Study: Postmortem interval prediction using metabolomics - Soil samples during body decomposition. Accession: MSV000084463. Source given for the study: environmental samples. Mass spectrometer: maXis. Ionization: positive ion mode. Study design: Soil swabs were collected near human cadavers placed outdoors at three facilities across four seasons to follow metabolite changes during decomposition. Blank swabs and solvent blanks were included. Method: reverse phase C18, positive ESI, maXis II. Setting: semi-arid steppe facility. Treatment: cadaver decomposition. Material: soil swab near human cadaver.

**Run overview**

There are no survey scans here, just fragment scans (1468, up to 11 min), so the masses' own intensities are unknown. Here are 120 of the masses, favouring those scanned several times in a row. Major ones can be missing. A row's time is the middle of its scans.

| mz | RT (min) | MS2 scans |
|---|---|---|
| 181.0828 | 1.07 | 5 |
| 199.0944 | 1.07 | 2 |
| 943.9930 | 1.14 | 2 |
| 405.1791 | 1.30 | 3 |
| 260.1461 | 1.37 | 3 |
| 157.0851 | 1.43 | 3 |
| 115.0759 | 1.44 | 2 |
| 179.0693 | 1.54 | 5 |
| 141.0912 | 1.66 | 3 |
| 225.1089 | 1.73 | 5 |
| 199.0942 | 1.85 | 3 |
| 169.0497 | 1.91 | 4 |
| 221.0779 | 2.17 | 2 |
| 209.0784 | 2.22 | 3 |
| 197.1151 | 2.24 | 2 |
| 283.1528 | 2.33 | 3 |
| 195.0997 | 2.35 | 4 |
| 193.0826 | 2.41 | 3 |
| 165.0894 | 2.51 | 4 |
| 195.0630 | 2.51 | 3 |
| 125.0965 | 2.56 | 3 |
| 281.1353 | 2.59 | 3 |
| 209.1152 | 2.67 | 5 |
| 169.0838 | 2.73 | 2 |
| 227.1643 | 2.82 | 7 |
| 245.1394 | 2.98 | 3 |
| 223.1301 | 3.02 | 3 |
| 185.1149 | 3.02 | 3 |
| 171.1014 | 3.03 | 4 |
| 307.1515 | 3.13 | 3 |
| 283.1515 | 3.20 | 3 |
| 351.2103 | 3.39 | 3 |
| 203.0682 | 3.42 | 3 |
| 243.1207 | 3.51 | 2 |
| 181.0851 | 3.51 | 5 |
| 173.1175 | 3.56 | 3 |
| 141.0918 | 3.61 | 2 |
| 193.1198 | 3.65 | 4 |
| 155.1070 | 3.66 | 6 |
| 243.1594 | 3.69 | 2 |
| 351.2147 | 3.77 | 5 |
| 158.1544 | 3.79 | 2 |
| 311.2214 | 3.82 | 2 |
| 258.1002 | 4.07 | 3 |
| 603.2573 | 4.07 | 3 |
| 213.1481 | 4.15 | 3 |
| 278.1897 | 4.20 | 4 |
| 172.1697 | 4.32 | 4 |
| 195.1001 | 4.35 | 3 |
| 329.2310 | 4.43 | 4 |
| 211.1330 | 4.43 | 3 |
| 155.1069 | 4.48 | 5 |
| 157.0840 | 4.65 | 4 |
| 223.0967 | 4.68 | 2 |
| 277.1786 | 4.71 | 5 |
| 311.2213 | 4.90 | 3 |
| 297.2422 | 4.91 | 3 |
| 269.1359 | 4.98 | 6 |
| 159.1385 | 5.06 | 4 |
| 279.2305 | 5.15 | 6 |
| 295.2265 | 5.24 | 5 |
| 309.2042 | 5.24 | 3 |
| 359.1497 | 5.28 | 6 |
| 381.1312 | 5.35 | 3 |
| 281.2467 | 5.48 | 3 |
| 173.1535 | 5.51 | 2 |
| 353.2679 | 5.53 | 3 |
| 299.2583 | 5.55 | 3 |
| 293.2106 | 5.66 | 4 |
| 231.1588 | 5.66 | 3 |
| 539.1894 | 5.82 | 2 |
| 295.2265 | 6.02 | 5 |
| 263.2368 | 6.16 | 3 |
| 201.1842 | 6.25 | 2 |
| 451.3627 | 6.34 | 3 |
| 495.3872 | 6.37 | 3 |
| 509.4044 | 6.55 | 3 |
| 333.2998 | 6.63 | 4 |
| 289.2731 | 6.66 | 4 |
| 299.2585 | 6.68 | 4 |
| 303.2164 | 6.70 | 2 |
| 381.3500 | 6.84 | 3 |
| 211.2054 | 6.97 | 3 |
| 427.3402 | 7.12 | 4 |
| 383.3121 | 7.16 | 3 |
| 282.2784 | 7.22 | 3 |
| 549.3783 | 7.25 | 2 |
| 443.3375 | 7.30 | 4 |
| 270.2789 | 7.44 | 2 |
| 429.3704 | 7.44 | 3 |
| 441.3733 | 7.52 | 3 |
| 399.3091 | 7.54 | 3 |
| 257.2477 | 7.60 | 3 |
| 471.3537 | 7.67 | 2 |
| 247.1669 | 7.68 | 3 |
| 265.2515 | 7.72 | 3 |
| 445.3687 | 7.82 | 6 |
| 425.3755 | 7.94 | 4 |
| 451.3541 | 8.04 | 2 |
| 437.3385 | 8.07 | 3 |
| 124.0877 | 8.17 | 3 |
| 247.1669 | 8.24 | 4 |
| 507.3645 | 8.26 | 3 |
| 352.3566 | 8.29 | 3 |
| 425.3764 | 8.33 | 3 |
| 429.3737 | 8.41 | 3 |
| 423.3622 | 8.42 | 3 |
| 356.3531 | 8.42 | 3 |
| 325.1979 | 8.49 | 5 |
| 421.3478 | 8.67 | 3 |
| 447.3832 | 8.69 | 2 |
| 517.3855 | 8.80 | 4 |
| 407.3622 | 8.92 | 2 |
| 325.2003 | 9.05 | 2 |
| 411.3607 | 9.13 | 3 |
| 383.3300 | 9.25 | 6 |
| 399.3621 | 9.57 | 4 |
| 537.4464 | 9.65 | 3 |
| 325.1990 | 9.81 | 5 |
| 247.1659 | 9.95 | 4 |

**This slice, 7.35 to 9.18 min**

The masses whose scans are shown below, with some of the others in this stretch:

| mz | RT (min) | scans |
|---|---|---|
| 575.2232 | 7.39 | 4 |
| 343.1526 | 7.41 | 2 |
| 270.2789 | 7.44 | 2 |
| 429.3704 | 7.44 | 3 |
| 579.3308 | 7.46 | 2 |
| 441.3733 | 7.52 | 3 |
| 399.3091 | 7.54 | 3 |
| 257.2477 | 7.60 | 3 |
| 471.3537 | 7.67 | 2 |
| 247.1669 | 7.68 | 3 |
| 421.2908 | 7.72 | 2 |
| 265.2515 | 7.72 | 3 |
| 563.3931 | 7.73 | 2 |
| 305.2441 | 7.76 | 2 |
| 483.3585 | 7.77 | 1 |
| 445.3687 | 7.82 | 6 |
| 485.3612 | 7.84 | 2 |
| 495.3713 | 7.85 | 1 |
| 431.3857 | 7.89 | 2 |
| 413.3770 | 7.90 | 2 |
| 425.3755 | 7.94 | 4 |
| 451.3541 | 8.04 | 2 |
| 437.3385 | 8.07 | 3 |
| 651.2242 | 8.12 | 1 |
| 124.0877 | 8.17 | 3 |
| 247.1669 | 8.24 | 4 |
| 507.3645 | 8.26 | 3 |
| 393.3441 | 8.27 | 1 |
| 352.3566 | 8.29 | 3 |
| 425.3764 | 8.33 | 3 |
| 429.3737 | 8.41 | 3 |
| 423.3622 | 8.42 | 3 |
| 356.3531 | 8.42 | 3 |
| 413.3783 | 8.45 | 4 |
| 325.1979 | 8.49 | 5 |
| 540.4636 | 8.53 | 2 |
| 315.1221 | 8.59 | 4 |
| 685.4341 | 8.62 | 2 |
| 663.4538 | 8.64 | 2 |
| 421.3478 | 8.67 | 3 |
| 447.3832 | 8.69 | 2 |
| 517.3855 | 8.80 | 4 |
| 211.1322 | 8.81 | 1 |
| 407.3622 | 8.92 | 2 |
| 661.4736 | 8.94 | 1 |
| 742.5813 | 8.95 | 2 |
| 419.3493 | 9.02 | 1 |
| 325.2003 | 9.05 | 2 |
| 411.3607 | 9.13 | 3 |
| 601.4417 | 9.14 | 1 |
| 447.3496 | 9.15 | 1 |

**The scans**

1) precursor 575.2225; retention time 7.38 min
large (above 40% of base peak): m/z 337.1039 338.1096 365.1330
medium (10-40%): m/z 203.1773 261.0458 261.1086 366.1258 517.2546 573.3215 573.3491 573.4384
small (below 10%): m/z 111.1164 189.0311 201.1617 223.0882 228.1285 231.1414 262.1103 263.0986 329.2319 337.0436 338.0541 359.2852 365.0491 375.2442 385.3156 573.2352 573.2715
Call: Likely formula C31H36O9 ([M+Na]+, ion C31H36NaO9+). A better scan would help confirm this.
Peaks:
365.1330 C20H22NaO5+
261.1086 C13H18NaO4+
111.1164 C8H15+

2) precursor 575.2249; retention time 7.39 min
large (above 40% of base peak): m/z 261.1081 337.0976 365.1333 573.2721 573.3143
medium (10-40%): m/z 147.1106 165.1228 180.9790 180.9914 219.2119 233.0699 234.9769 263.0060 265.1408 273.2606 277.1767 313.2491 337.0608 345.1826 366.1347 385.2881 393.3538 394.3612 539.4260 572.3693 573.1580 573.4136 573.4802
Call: Tentative composition C31H36NaO9+. A better scan would help confirm this.

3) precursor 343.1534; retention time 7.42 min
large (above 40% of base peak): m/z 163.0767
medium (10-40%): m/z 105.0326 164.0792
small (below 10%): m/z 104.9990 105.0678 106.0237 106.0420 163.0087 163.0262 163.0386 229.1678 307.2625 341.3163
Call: Likely Di(propylene glycol) dibenzoate, CC(COCC(C)OC(=O)c1ccccc1)OC(=O)c1ccccc1 or a close isomer (C20H22O5, [M+H]+). A better scan would help confirm this.
Peaks:
163.0767 C10H11O2+
163.0386 C9H7O3+
105.0326 C7H5O+
Ranked candidates for C20H22O5 [M+H]+:
Di(propylene glycol) dibenzoate, CC(COCC(C)OC(=O)c1ccccc1)OC(=O)c1ccccc1 0.39
2-(2-benzoyloxypropoxy)propyl benzoate, CC(COC(=O)c1ccccc1)OCC(C)OC(=O)c1ccccc1 0.09
3-(3-benzoyloxypropoxy)propyl benzoate, O=C(OCCCOCCCOC(=O)c1ccccc1)c1ccccc1 0.08
2-(1-benzoyloxypropan-2-yloxy)propyl benzoate, CC(COC(=O)c1ccccc1)OC(C)COC(=O)c1ccccc1 0.07
other 0.37

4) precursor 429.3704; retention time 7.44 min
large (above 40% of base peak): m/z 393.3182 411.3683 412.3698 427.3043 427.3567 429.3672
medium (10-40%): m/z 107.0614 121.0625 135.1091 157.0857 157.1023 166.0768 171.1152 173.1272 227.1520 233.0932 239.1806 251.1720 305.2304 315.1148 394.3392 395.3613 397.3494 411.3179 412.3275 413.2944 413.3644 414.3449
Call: Tentative composition C29H49O2+. A better scan would help confirm this. Much of the strong signal is not assigned to this ion.

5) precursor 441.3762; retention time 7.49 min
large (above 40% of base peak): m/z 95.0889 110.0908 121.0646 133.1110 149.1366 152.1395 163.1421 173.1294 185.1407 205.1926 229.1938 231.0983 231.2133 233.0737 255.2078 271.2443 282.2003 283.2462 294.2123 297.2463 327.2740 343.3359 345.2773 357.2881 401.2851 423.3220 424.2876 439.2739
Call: Tentative composition C30H49O2+. A better scan would help confirm this. Much of the strong signal is not assigned to this ion.

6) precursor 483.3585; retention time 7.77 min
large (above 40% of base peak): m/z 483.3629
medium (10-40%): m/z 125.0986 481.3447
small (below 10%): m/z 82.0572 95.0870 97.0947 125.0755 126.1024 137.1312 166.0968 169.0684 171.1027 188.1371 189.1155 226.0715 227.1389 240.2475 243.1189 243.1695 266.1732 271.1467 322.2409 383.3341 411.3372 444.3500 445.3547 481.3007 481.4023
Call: Low-mass fragments fit 95.0870 C7H11+.

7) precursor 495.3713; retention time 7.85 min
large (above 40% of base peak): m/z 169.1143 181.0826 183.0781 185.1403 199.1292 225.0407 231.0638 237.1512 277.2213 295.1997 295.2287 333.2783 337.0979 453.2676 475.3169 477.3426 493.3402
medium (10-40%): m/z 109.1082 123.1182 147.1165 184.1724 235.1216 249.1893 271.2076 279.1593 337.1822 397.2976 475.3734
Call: Low-mass fragments fit 123.1182 C9H15+.

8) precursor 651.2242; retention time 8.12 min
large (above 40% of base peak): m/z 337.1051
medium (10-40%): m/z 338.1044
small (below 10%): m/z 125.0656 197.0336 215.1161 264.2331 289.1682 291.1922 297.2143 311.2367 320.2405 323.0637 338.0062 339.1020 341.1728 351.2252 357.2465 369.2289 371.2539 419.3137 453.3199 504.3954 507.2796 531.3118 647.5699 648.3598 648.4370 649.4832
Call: Ion formula C36H36NaO10+; adduct and structure open.

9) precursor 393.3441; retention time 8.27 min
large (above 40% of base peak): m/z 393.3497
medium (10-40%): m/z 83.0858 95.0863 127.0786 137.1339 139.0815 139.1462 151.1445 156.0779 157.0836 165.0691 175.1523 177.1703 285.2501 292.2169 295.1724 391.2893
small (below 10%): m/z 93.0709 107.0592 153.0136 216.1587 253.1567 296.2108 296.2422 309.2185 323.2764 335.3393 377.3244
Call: Low-mass fragments fit 139.1462 C10H19+, 137.1339 C10H17+, 95.0863 C7H11+, 93.0709 C7H9+, 83.0858 C6H11+. Tentative formulas, best first: C24H45N2O2+ 0.10.

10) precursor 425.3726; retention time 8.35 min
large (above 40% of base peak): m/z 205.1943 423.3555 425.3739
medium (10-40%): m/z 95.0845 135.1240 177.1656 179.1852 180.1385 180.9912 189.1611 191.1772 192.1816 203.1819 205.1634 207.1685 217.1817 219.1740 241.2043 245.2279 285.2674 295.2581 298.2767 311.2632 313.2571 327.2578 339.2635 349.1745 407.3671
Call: Ion formula C30H49O+; adduct and structure open. A better scan would help confirm this. Much of the strong signal is not assigned to this ion.

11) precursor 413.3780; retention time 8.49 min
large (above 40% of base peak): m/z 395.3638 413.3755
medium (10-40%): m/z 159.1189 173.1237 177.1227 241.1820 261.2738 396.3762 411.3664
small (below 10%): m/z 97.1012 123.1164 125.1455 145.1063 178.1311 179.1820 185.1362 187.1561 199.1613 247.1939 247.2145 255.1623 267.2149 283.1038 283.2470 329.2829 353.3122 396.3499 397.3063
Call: Tentative composition C29H49O+.

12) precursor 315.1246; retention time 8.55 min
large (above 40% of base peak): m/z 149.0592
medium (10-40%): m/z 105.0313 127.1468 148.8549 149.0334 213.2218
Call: [M+H]+ of C18H18O5, probably Diethylene glycol dibenzoate, O=C(OCCOCCOC(=O)c1ccccc1)c1ccccc1. A better scan would help confirm this.
Peaks:
149.0592 C9H9O2+ (piece *CCOC(=O)c1ccccc1)
Ranked candidates for C18H18O5 [M+H]+:
Diethylene glycol dibenzoate, O=C(OCCOCCOC(=O)c1ccccc1)c1ccccc1 0.71
other 0.29

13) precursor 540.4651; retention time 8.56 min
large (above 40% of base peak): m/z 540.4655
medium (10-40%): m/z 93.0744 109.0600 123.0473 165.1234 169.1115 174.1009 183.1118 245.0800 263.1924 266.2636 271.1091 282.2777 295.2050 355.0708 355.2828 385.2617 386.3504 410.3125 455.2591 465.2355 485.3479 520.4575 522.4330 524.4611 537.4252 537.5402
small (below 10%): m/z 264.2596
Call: Mass differences fit HF to 520.4575.

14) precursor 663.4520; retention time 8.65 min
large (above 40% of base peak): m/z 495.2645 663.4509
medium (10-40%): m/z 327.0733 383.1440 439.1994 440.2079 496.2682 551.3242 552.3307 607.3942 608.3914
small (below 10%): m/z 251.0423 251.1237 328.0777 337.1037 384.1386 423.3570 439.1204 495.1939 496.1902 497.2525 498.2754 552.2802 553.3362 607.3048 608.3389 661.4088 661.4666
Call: Formula C42H63O4P, ion [M+H]+. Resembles Tris(2,4-di-tert-butylphenyl)phosphate (CC(C)(C)c1ccc(OP(=O)(Oc2ccc(C(C)(C)C)cc2C(C)(C)C)Oc2ccc(C(C)(C)C)cc2C(C)(C)C)c(C(C)(C)C)c1) but not peak for peak; possibly an isomer.
Peaks:
663.4509 C42H64O4P+ precursor
607.3942 C38H56O4P+ (C4H8 lost)
551.3242 C34H48O4P+
495.2645 C30H40O4P+
439.1994 C26H32O4P+
383.1440 C22H24O4P+

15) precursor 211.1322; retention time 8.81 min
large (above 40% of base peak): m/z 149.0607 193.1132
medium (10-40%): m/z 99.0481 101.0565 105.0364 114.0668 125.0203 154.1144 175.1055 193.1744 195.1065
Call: Tentative composition C12H19O3+. A better scan would help confirm this.

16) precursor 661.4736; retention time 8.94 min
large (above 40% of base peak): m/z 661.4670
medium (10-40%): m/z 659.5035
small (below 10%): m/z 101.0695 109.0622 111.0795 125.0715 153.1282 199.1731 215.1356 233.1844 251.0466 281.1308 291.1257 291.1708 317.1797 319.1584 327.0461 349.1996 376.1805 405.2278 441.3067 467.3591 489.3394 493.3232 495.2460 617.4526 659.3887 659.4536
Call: Low-mass fragments fit 101.0695 C4H9N2O+.

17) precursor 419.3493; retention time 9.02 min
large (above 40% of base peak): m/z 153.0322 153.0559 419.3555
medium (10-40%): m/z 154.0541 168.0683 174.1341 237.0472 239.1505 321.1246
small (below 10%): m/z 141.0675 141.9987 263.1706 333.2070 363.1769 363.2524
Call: Tentative composition C27H47O3+. A better scan would help confirm this.

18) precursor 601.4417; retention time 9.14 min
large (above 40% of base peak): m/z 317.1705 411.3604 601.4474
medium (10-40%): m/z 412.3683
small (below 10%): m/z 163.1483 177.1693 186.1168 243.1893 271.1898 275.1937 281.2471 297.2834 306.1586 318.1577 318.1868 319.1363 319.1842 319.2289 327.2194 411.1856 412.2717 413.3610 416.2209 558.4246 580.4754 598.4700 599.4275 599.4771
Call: Level 4: C34H54F2N6O | [M+H]+.
Peaks:
412.2717 C25H35FN3O+
318.1577 C20H20N3O+

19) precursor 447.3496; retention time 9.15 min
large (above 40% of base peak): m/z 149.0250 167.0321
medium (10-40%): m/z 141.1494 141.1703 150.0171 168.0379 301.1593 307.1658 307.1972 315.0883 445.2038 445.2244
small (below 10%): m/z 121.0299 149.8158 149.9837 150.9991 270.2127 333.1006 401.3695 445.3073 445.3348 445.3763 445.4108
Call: Tentative composition C28H47O4+. A better scan would help confirm this.

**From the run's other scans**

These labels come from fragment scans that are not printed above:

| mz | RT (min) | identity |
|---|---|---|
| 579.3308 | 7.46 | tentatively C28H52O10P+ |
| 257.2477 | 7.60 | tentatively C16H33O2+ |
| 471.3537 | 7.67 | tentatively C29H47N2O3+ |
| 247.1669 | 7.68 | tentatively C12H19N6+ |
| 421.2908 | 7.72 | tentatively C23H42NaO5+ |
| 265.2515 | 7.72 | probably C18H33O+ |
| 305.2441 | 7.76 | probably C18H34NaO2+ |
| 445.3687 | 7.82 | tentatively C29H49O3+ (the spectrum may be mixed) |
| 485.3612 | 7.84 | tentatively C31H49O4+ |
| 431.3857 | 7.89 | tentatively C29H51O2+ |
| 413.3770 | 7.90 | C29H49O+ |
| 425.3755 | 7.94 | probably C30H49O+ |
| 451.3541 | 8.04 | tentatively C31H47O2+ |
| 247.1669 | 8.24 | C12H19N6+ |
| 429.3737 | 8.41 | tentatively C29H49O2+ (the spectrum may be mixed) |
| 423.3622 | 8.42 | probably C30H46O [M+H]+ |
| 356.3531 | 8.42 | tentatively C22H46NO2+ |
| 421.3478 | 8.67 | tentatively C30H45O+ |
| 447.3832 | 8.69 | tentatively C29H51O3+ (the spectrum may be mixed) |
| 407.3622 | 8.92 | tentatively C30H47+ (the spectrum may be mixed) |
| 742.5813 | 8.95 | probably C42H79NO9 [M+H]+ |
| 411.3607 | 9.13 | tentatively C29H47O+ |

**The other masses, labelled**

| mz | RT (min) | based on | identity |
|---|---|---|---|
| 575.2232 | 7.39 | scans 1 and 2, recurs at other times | probably C31H36O9 [M+Na]+ (perhaps background, or a peak's tail) |
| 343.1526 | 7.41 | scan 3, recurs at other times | likely Di(propylene glycol) dibenzoate or an isomer, C20H22O5 [M+H]+, usually a lab contaminant (perhaps background, or a peak's tail) |
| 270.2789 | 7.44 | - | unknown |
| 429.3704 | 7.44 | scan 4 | tentatively C29H49O2+ (the spectrum may be mixed) |
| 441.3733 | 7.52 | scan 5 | tentatively C30H49O2+ (the spectrum may be mixed) |
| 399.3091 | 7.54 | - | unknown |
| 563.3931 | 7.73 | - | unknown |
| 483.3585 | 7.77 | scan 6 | unknown |
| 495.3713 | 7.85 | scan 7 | unknown |
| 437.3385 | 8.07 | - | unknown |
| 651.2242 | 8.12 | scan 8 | C36H36NaO10+ |
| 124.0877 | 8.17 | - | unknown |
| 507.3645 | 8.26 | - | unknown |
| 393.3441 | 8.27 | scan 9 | unknown |
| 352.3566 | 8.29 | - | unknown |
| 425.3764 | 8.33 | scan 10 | probably C30H49O+ (the spectrum may be mixed) |
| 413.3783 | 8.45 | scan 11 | tentatively C29H49O+ |
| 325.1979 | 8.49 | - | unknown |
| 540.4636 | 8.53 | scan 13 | unknown |
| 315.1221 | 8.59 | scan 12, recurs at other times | likely Diethylene glycol dibenzoate, C18H18O5 [M+H]+, usually a lab contaminant (perhaps background, or a peak's tail) |
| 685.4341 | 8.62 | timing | probably [M+Na]+ of the molecule that gives 663.4538 (tentatively Tris(2,4-di-tert-butylphenyl)phosphate or an isomer), usually a lab contaminant |
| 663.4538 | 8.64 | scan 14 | tentatively Tris(2,4-di-tert-butylphenyl)phosphate or an isomer, C42H63O4P [M+H]+, usually a lab contaminant |
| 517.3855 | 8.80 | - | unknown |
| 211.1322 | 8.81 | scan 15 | tentatively C12H19O3+ |
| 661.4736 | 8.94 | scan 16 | unknown |
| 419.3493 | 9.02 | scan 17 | tentatively C27H47O3+ |
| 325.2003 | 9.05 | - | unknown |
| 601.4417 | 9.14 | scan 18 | probably C34H54F2N6O [M+H]+ |
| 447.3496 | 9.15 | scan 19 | tentatively C28H47O4+ |

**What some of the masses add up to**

- At 8.64 min, 2 masses probably come from one molecule, tentatively Tris(2,4-di-tert-butylphenyl)phosphate or an isomer (C42H63O4P), usually a lab contaminant: 663.4538 [M+H]+ and 685.4341 [M+Na]+.